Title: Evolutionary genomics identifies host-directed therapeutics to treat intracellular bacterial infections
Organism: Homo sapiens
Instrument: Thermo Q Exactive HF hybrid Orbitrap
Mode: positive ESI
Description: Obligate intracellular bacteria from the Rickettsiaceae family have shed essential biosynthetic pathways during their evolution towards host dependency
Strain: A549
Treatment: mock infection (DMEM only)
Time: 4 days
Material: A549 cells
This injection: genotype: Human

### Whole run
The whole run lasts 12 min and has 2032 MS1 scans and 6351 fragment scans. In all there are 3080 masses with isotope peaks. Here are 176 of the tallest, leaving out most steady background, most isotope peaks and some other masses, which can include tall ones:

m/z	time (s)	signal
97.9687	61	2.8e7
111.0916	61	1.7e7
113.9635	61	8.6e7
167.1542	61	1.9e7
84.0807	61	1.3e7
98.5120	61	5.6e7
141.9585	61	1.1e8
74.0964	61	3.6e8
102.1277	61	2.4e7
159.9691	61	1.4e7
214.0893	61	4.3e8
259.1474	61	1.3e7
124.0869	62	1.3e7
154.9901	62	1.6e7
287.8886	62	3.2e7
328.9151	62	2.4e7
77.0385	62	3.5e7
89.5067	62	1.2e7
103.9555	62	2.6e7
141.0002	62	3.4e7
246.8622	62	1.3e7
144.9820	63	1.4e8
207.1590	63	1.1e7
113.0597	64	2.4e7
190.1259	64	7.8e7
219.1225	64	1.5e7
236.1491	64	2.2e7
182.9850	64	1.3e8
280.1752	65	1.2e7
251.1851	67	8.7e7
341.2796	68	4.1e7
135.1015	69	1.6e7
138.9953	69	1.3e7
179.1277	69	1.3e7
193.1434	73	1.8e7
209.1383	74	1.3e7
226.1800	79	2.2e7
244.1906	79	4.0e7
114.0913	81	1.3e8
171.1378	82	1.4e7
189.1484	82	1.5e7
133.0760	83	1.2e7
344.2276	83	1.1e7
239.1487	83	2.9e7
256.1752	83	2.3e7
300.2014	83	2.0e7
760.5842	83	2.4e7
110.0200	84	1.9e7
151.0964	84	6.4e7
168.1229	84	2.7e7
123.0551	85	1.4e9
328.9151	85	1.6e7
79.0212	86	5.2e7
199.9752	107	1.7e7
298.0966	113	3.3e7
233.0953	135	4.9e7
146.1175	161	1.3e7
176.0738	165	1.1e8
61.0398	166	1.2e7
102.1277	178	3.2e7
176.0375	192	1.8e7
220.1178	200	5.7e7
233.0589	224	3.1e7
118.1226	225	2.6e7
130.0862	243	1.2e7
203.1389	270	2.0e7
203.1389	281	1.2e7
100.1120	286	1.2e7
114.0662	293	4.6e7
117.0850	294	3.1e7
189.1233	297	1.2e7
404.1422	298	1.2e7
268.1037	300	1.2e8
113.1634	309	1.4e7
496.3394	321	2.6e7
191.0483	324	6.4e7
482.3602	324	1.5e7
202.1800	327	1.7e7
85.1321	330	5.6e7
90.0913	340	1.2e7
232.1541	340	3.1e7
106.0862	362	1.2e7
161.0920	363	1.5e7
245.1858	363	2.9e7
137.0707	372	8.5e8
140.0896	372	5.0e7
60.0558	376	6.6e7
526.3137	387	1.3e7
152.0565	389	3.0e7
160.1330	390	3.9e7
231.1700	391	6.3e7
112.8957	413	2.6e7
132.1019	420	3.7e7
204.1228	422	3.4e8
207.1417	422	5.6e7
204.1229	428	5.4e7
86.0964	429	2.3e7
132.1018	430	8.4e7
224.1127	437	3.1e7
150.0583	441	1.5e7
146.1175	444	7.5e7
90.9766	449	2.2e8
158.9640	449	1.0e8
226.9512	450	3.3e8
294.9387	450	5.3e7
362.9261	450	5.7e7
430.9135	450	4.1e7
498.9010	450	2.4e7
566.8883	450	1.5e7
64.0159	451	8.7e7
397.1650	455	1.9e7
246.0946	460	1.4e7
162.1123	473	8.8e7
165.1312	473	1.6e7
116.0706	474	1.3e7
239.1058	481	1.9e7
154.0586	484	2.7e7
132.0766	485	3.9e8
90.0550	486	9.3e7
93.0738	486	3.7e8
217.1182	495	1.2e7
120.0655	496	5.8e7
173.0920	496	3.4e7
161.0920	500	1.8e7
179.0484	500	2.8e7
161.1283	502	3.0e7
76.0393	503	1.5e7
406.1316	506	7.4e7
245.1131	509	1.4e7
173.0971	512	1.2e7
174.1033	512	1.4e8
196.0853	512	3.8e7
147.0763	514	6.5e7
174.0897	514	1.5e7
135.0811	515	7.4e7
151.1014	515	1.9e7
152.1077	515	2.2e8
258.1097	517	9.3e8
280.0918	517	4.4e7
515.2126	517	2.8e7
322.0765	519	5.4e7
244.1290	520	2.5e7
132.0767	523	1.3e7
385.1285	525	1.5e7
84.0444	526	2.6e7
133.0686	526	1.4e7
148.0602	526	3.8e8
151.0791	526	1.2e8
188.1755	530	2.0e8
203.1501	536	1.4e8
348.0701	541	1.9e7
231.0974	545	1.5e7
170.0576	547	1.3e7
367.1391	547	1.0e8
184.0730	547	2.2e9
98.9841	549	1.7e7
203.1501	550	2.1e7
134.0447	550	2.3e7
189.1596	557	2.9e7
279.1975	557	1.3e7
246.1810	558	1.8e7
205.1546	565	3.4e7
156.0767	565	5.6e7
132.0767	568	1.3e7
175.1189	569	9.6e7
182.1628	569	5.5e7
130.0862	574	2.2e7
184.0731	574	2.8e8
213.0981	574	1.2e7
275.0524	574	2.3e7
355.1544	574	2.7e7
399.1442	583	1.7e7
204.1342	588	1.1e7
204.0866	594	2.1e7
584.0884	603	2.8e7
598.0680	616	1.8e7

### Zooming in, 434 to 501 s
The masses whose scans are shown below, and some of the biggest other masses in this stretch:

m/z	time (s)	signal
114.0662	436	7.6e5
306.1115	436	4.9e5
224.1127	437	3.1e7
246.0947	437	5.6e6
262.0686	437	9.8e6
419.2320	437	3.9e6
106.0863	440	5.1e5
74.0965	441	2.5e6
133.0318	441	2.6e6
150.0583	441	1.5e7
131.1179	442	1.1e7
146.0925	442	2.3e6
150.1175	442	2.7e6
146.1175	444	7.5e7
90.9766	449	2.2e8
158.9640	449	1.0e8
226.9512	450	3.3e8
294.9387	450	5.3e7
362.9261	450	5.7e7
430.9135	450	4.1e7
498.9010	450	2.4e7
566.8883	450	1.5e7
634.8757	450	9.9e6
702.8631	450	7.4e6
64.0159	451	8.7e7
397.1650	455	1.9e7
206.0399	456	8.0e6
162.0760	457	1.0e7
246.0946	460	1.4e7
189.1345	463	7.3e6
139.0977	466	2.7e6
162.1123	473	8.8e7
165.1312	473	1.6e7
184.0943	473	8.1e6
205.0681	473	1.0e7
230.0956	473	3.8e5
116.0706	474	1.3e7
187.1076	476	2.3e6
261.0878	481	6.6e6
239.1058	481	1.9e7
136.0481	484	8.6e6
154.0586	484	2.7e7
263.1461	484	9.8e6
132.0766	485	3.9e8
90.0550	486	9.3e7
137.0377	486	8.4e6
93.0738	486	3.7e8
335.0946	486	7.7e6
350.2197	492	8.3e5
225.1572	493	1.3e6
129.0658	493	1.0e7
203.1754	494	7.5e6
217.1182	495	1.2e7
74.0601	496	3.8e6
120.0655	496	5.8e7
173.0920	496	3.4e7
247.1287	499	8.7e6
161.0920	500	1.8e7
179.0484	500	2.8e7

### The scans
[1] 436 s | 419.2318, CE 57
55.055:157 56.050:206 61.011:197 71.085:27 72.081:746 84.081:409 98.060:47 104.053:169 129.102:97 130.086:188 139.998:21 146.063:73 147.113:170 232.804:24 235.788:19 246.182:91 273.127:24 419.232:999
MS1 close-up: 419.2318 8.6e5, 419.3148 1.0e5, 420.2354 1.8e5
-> Ion C18H35N4O5S+, likely [M+H]+ of C18H34N4O5S; structure open. Estimated probability 0.98.
Structure candidates for C18H34N4O5S [M+H]+, most likely first: CSCCC(NC(C)=O)C(=O)NC(C(=O)NC(CCCCN)C(=O)O)C(C)C (in silico) (0.22) | not listed (0.78)
Fragment ions: 55.055 C4H7+ | 56.050 C3H6N+ | 61.011 C2H5S+ | 72.081 C4H10N+ | 84.081 C5H10N+ | 98.060 C5H8NO+ | 104.053 C4H10NS+ | 129.102 C6H13N2O+ | 130.086 C6H12NO2+ | 146.063 C6H12NOS+ | 147.113 C6H15N2O2+ | 419.232 C18H35N4O5S+ precursor

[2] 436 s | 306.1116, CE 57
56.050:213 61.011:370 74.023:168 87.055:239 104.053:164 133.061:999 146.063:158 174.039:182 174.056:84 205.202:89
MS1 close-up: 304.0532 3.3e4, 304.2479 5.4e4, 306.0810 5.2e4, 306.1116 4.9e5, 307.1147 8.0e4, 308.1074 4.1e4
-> [M+H]+ of C11H19N3O5S; a weak lead is N(alpha)-acetyl-methionyl-asparagine, CSCCC(NC(C)=O)C(=O)NC(CC(N)=O)C(=O)O or something close to it. Estimated probability 0.69.
Fragment ions: 56.050 C3H6N+ | 61.011 C2H5S+ | 74.023 C2H4NO2+ | 87.055 C3H7N2O+ | 104.053 C4H10NS+ | 133.061 C4H9N2O3+ (C7H11NO2S lost) | 146.063 C6H12NOS+ (C5H8N2O4 lost) | 174.039 C6H8NO5+ (C5H12N2S lost)

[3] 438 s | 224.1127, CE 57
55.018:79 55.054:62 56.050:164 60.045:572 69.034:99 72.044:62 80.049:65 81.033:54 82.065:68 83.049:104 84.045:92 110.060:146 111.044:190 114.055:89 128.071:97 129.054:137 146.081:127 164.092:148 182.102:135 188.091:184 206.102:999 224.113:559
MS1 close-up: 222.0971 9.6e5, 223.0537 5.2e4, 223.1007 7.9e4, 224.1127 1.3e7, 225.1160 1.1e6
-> Ion C8H18NO6+, likely [M+H]+ of C8H17NO6; structure open. Estimated probability 1.00.
Structure candidates for C8H17NO6 [M+H]+, most likely first: N-(1,3,4,5,6-pentahydroxyhexan-2-yl)acetamide, CC(=O)NC(CO)C(O)C(O)C(O)CO (0.45) | N-[(2S,3R,4R,5R)-2,3,4,5,6-pentahydroxyhexyl]acetamide, CC(=O)NCC(O)C(O)C(O)C(O)CO (0.10) | CC(=O)NC(CO)C(O)C(CO)OCO (0.04) | not listed (0.41)
Fragment ions: 55.018 C3H3O+ | 55.054 C4H7+ (C4H11NO6 lost) | 56.050 C3H6N+ (C5H12O6 lost) | 60.045 C2H6NO+ (C6H12O5 lost) | 69.034 C4H5O+ | 72.044 C3H6NO+ (C5H12O5 lost) | 80.049 C5H6N+ | 81.033 C5H5O+ | 82.065 C5H8N+ | 83.049 C5H7O+ | 84.045 C4H6NO+ | 110.060 C6H8NO+ | 111.044 C6H7O2+ | 114.055 C5H8NO2+ | 128.071 C6H10NO2+ | 129.054 C6H9O3+ | 146.081 C6H12NO3+ (C2H6O3 lost) | 164.092 C6H14NO4+ (C2H4O2 lost) | 182.102 C6H16NO5+ (C2H2O lost) | 188.091 C8H14NO4+ (2 H2O lost) | 206.102 C8H16NO5+ (H2O lost) | 224.113 C8H18NO6+ precursor

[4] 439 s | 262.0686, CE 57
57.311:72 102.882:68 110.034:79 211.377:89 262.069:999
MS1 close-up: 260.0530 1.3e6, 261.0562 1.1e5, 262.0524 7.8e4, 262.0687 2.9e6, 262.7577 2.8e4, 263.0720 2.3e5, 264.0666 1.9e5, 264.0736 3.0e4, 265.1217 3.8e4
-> Appears at about the same time as scan 3, and together they fit one molecule, C8H17NO6, as [M+H]+ there and [M+K]+ here. So this ion is probably C8H17KNO6+.

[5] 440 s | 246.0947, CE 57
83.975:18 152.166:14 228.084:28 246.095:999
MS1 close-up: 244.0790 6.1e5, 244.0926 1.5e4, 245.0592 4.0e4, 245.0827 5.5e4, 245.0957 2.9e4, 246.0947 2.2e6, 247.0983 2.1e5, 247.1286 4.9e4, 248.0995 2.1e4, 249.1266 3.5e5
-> Elutes with scan 3, and the two masses fit one molecule, C8H17NO6, as [M+H]+ there and [M+Na]+ here. The ion is then C8H17NNaO6+.

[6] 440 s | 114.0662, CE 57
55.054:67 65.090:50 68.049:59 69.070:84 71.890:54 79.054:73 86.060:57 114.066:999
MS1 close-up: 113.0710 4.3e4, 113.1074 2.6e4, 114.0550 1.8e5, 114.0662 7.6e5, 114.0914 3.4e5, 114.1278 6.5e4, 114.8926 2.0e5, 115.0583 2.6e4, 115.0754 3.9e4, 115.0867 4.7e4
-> The ion is C4H8N3O+. This scan alone may not settle the call.

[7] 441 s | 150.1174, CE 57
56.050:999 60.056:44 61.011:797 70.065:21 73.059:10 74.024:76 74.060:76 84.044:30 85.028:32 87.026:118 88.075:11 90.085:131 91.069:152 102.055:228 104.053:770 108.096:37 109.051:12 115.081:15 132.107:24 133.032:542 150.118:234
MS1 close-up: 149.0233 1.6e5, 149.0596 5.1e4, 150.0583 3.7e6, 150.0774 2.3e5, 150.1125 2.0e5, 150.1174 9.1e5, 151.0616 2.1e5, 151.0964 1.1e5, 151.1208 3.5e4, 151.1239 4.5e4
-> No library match. No formula scored well. The spectrum may be mixed.

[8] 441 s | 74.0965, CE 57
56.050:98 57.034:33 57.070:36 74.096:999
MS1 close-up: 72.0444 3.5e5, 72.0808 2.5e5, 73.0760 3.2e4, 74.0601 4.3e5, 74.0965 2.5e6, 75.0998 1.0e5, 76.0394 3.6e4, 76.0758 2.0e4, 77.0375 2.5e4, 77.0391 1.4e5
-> Tentative composition C4H12N+. May be an in-source fragment.

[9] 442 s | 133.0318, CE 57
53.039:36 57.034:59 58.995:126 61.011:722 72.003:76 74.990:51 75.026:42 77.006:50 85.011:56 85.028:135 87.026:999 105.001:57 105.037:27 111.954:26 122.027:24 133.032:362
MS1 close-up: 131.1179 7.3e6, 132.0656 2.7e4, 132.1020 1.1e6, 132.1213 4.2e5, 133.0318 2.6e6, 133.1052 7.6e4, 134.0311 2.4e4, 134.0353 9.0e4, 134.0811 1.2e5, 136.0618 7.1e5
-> The ion is C5H9O2S+. Estimated probability 1.00. Likely class: Lactones.
Fragment ions: 57.034 C3H5O+ (C2H4OS lost) | 58.995 C2H3S+ (C3H6O2 lost) | 61.011 C2H5S+ (C3H4O2 lost) | 74.990 C2H3OS+ (C3H6O lost) | 75.026 C3H7S+ (C2H2O2 lost) | 77.006 C2H5OS+ (C3H4O lost) | 85.011 C4H5S+ (CH4O2 lost) | 85.028 C4H5O2+ (CH4S lost) | 87.026 C4H7S+ (CH2O2 lost) | 105.001 C3H5O2S+ (C2H4 lost) | 133.032 C5H9O2S+ precursor

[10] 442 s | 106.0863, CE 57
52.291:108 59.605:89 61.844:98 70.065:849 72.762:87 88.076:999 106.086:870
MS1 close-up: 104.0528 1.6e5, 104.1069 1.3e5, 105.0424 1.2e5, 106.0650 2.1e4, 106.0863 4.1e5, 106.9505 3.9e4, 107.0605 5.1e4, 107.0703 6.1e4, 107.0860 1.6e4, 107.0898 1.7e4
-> [M+H]+ of C4H11NO2, probably Diethanolamine, OCCNCCO. Estimated probability 0.87. Likely class: Organonitrogen compounds.
Structure candidates for C4H11NO2 [M+H]+, most likely first: Diethanolamine, OCCNCCO (0.87) | not listed (0.13)
Fragment ions: 70.065 C4H8N+ (2 H2O lost) | 88.076 C4H10NO+ (H2O lost) | 106.086 C4H12NO2+ precursor

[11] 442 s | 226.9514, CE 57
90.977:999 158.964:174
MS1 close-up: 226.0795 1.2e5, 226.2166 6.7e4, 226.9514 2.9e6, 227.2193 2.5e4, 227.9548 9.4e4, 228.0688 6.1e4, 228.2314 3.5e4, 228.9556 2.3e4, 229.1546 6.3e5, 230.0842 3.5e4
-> Likely salt cluster ion. Estimated probability 0.97.

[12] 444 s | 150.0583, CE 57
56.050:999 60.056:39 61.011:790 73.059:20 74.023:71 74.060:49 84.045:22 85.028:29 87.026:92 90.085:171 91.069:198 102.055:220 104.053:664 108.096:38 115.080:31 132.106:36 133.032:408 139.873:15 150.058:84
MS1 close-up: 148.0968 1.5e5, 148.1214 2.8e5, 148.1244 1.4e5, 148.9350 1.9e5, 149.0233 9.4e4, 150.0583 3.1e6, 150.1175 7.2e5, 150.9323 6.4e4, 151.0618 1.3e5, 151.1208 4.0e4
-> Level 2: Methionine | C5H11NO2S | [M+H]+ | CSCCC(N)C(=O)O.
Fragment ions: 56.050 C3H6N+ (C2H6O2S lost) | 61.011 C2H5S+ (C3H7NO2 lost) | 74.023 C2H4NO2+ (C3H8S lost) | 74.060 C3H8NO+ (C2H4OS lost) | 84.045 C4H6NO+ | 85.028 C4H5O2+ | 87.026 C4H7S+ (CH5NO2 lost) | 102.055 C4H8NO2+ (CH4S lost) | 104.053 C4H10NS+ (CH2O2 lost) | 133.032 C5H9O2S+ (NH3 lost) | 150.058 C5H12NO2S+ precursor

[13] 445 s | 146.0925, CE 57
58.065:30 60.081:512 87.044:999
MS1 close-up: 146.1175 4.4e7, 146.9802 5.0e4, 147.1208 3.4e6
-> The ion is C5H12N3O2+. Estimated probability 1.00.
Structure candidates for C5H11N3O2 [M+H]+, most likely first: 4-guanidinobutanoic acid, NC(N)=NCCCC(=O)O (0.26) | not listed (0.74)
Fragment ions: 60.081 C3H10N+ (C2H2N2O2 lost) | 87.044 C4H7O2+ (CH5N3 lost)

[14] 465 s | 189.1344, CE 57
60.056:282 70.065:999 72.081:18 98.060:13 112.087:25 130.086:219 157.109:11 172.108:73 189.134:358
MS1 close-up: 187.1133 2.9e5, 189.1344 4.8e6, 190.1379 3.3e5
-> Formula C7H16N4O2, ion [M+H]+. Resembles Arginine methyl ester (COC(=O)C(N)CCCN=C(N)N) but not peak for peak; possibly an isomer.
Fragment ions: 70.065 C4H8N+ (C3H9N3O2 lost) | 112.087 C5H10N3+ (C2H7NO2 lost) | 130.086 C6H12NO2+ (CH5N3 lost) | 157.109 C6H13N4O+ (CH4O lost) | 172.108 C7H14N3O2+ (NH3 lost) | 189.134 C7H17N4O2+ precursor

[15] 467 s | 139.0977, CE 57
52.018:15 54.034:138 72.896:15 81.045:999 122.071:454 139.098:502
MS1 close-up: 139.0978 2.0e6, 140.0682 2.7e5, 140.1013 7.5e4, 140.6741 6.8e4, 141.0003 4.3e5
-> The ion is C6H11N4+. Estimated probability 1.00.
Fragment ions: 54.034 C3H4N+ (C3H7N3 lost) | 81.045 C4H5N2+ (C2H6N2 lost) | 122.071 C6H8N3+ (NH3 lost) | 139.098 C6H11N4+ precursor

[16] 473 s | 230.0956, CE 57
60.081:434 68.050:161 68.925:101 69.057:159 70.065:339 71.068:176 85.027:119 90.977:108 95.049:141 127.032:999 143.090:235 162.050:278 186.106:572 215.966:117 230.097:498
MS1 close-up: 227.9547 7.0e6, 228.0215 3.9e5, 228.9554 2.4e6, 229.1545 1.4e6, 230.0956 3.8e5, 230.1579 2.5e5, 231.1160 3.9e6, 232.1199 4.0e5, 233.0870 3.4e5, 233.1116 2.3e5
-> The ion is C9H16N3O2S+. Estimated probability 1.00.
Fragment ions: 60.081 C3H10N+ (C6H6N2O2S lost) | 68.050 C4H6N+ (C5H10N2O2S lost) | 70.065 C4H8N+ (C5H8N2O2S lost) | 95.049 C6H7O+ (C3H9N3OS lost) | 127.032 C5H7N2S+ (C4H9NO2 lost) | 143.090 C8H15S+ (CHN3O2 lost) | 186.106 C8H16N3S+ (CO2 lost) | 230.097 C9H16N3O2S+ precursor

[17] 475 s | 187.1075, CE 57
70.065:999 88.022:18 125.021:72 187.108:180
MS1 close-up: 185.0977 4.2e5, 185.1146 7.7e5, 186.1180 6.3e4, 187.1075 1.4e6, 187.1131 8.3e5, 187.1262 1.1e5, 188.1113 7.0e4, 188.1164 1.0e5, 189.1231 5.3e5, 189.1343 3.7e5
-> The ion is C8H15N2O3+. Estimated probability 0.99. Likely class: Carboxylic acids and derivatives.
Fragment ions: 70.065 C4H8N+ (C4H7NO3 lost) | 187.108 C8H15N2O3+ precursor

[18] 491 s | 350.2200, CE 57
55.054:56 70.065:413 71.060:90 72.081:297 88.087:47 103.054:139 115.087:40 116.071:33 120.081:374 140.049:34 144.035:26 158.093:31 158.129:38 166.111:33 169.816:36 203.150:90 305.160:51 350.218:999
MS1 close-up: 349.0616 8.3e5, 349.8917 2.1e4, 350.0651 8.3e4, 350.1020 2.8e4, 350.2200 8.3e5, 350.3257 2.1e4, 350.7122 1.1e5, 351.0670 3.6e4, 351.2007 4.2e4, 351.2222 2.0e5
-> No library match. No formula scored well. Fragments with one fitting formula: 158.129 C7H16N3O+, 120.081 C8H10N+, 116.071 C5H10NO2+, 115.087 C5H11N2O+, 103.054 C8H7+, 88.087 C3H10N3+, 72.081 C4H10N+, 71.060 C3H7N2+, 70.065 C4H8N+, 55.054 C4H7+.

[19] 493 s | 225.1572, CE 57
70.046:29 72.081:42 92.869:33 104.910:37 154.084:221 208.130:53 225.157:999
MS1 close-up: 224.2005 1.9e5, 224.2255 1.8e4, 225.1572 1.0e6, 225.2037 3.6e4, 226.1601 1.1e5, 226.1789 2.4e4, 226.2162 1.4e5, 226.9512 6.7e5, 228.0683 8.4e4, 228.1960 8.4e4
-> [M+Na]+ of C10H22N2O2; a weak lead is CC(C)CC(NCCCCN)C(=O)O or something close to it. Estimated probability 0.68. Likely class: Carboxylic acids and derivatives.
Fragment ions: 72.081 C4H10N+ (C6H12NNaO2 lost) | 154.084 C6H13NNaO2+ (C4H9N lost) | 208.130 C10H19NNaO2+ (NH3 lost) | 225.157 C10H22N2NaO2+ precursor

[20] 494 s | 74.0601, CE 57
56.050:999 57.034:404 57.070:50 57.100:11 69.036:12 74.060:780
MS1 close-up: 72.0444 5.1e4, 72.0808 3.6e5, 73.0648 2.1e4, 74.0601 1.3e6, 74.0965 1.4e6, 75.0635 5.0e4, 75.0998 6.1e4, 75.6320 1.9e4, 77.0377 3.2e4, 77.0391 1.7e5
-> Ion C3H8NO+, likely [M+H]+ of C3H7NO; structure open. Estimated probability 0.92. The spectrum may be mixed.
Structure candidates for C3H7NO [M+H]+, most likely first: Aminoacetone, CC(=O)CN (0.32) | not listed (0.68)
Fragment ions: 56.050 C3H6N+ (H2O lost) | 57.034 C3H5O+ (NH3 lost) | 74.060 C3H8NO+ precursor

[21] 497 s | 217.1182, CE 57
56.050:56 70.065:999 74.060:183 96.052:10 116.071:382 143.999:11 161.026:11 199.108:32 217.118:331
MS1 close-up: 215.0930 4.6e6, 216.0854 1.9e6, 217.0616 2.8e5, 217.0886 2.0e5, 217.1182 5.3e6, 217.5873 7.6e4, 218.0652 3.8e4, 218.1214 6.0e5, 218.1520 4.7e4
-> Ion C9H17N2O4+, likely [M+H]+ of C9H16N2O4; structure open. Estimated probability 0.97.
Structure candidates for C9H16N2O4 [M+H]+, most likely first: prolylthreonine, CC(O)C(NC(=O)C1CCCN1)C(=O)O (0.47) | H-thr-pro-oh, CC(O)C(N)C(=O)N1CCCC1C(=O)O (0.04) | not listed (0.49)
Fragment ions: 56.050 C3H6N+ (C6H11NO4 lost) | 70.065 C4H8N+ (C5H9NO4 lost) | 74.060 C3H8NO+ (C6H9NO3 lost) | 116.071 C5H10NO2+ (C4H7NO2 lost) | 217.118 C9H17N2O4+ precursor

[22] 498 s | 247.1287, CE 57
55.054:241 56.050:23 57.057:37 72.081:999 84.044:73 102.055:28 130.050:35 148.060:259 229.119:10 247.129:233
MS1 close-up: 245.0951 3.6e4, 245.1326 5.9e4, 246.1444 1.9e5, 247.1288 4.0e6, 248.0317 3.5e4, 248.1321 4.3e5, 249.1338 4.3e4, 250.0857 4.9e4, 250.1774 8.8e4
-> Putatively Val-Glu (C10H18N2O5, [M+H]+): C(=O)(O)CCC(NC(=O)C(N)C(C)C)C(=O)O.
Fragment ions: 55.054 C4H7+ (C6H12N2O5 lost) | 72.081 C4H10N+ valine immonium | 84.044 C4H6NO+ (C6H13NO4 lost) | 102.055 C4H8NO2+ (C6H11NO3 lost) | 130.050 C5H8NO3+ (C5H11NO2 lost) | 148.060 C5H10NO4+ from *NC(CCC(=O)O)C(=O)O | 247.129 C10H19N2O5+ precursor

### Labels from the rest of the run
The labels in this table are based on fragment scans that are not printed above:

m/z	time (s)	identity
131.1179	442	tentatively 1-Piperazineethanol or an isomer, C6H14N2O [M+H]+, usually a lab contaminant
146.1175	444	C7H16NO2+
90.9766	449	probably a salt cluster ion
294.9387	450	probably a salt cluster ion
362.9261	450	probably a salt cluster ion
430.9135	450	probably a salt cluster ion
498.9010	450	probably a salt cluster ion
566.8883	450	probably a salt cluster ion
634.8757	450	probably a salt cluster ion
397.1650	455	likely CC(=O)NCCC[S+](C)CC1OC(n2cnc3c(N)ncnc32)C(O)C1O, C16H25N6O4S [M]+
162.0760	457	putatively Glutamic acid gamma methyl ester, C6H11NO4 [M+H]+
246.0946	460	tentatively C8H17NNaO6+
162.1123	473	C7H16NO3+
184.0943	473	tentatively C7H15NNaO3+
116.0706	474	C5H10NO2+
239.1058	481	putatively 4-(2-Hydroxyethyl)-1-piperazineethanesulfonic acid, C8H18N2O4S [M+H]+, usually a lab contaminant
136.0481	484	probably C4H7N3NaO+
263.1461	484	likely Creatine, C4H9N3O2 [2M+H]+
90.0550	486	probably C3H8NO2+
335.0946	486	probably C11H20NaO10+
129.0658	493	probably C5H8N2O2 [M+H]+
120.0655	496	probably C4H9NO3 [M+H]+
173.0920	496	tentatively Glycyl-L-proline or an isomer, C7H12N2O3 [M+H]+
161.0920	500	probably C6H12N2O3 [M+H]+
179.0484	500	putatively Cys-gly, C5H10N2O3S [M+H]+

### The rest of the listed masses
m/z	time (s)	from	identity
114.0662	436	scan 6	probably C4H8N3O+
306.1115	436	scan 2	tentatively N(alpha)-acetyl-methionyl-asparagine or an isomer, C11H19N3O5S [M+H]+
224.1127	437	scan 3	probably C8H17NO6 [M+H]+
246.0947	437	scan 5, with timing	probably [M+Na]+ of the molecule that gives 224.1127 (C8H17NO6)
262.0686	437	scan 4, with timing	probably [M+K]+ of the molecule that gives 224.1127 (C8H17NO6)
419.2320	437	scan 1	probably C18H34N4O5S [M+H]+
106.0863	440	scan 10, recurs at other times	likely Diethanolamine, C4H11NO2 [M+H]+, usually a lab contaminant (perhaps background, or a peak's tail)
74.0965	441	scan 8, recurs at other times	tentatively C4H12N+ (perhaps background, or a peak's tail)
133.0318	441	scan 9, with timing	probably [M+H-NH3]+ of the molecule that gives 150.0583 (putatively Methionine)
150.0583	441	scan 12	putatively Methionine, C5H11NO2S [M+H]+
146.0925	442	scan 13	C5H12N3O2+
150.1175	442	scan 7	unassigned
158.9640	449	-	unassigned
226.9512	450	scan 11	probably a salt cluster ion
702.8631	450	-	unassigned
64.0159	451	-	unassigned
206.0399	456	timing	probably [M+2Na-H]+ of the molecule that gives 162.0760 (putatively Glutamic acid gamma methyl ester)
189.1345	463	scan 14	tentatively Arginine methyl ester or an isomer, C7H16N4O2 [M+H]+
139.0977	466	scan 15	C6H11N4+
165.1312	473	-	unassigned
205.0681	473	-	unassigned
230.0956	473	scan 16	C9H16N3O2S+
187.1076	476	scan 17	C8H15N2O3+
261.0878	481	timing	probably [M+Na]+ of the molecule that gives 239.1058 (C8H18N2O4S), usually a lab contaminant
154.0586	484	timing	probably [M+Na]+ of the molecule that gives 263.1461 (likely Creatine)
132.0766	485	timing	probably [M+H]+ of the molecule that gives 263.1461 (likely Creatine)
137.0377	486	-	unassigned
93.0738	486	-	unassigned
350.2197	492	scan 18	unassigned
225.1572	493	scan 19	tentatively CC(C)CC(NCCCCN)C(=O)O or an isomer, C10H22N2O2 [M+Na]+
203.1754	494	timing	probably [M+H]+ of the molecule that gives 225.1572 (tentatively CC(C)CC(NCCCCN)C(=O)O or an isomer)
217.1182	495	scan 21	probably C9H16N2O4 [M+H]+
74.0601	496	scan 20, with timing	C3H8NO+, probably an in-source fragment of the molecule that gives 217.1182 (C9H16N2O4)
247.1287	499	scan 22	putatively Val-Glu, C10H18N2O5 [M+H]+

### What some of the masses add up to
- At 437 s, 3 masses probably come from one molecule, C8H17NO6: 224.1127 [M+H]+, 246.0947 [M+Na]+ and 262.0686 [M+K]+.
- At 441 s, 2 masses probably come from one molecule, putatively Methionine (C5H11NO2S): 150.0583 [M+H]+ and 133.0318 [M+H-NH3]+.
- At 457 s, 2 masses probably come from one molecule, putatively Glutamic acid gamma methyl ester (C6H11NO4): 162.0760 [M+H]+ and 206.0399 [M+2Na-H]+.
- At 481 s, 2 masses probably come from one molecule, putatively 4-(2-Hydroxyethyl)-1-piperazineethanesulfonic acid (C8H18N2O4S), usually a lab contaminant: 239.1058 [M+H]+ and 261.0878 [M+Na]+.
- At 484 s, 3 masses probably come from one molecule, likely Creatine (C4H9N3O2): 263.1461 [2M+H]+, 132.0766 [M+H]+ and 154.0586 [M+Na]+.
- At 493 s, 2 masses probably come from one molecule, tentatively CC(C)CC(NCCCCN)C(=O)O or an isomer (C10H22N2O2): 225.1572 [M+Na]+ and 203.1754 [M+H]+.
- At 495 s, 2 masses probably come from one molecule, C9H16N2O4: 217.1182 [M+H]+ and 74.0601 fragment.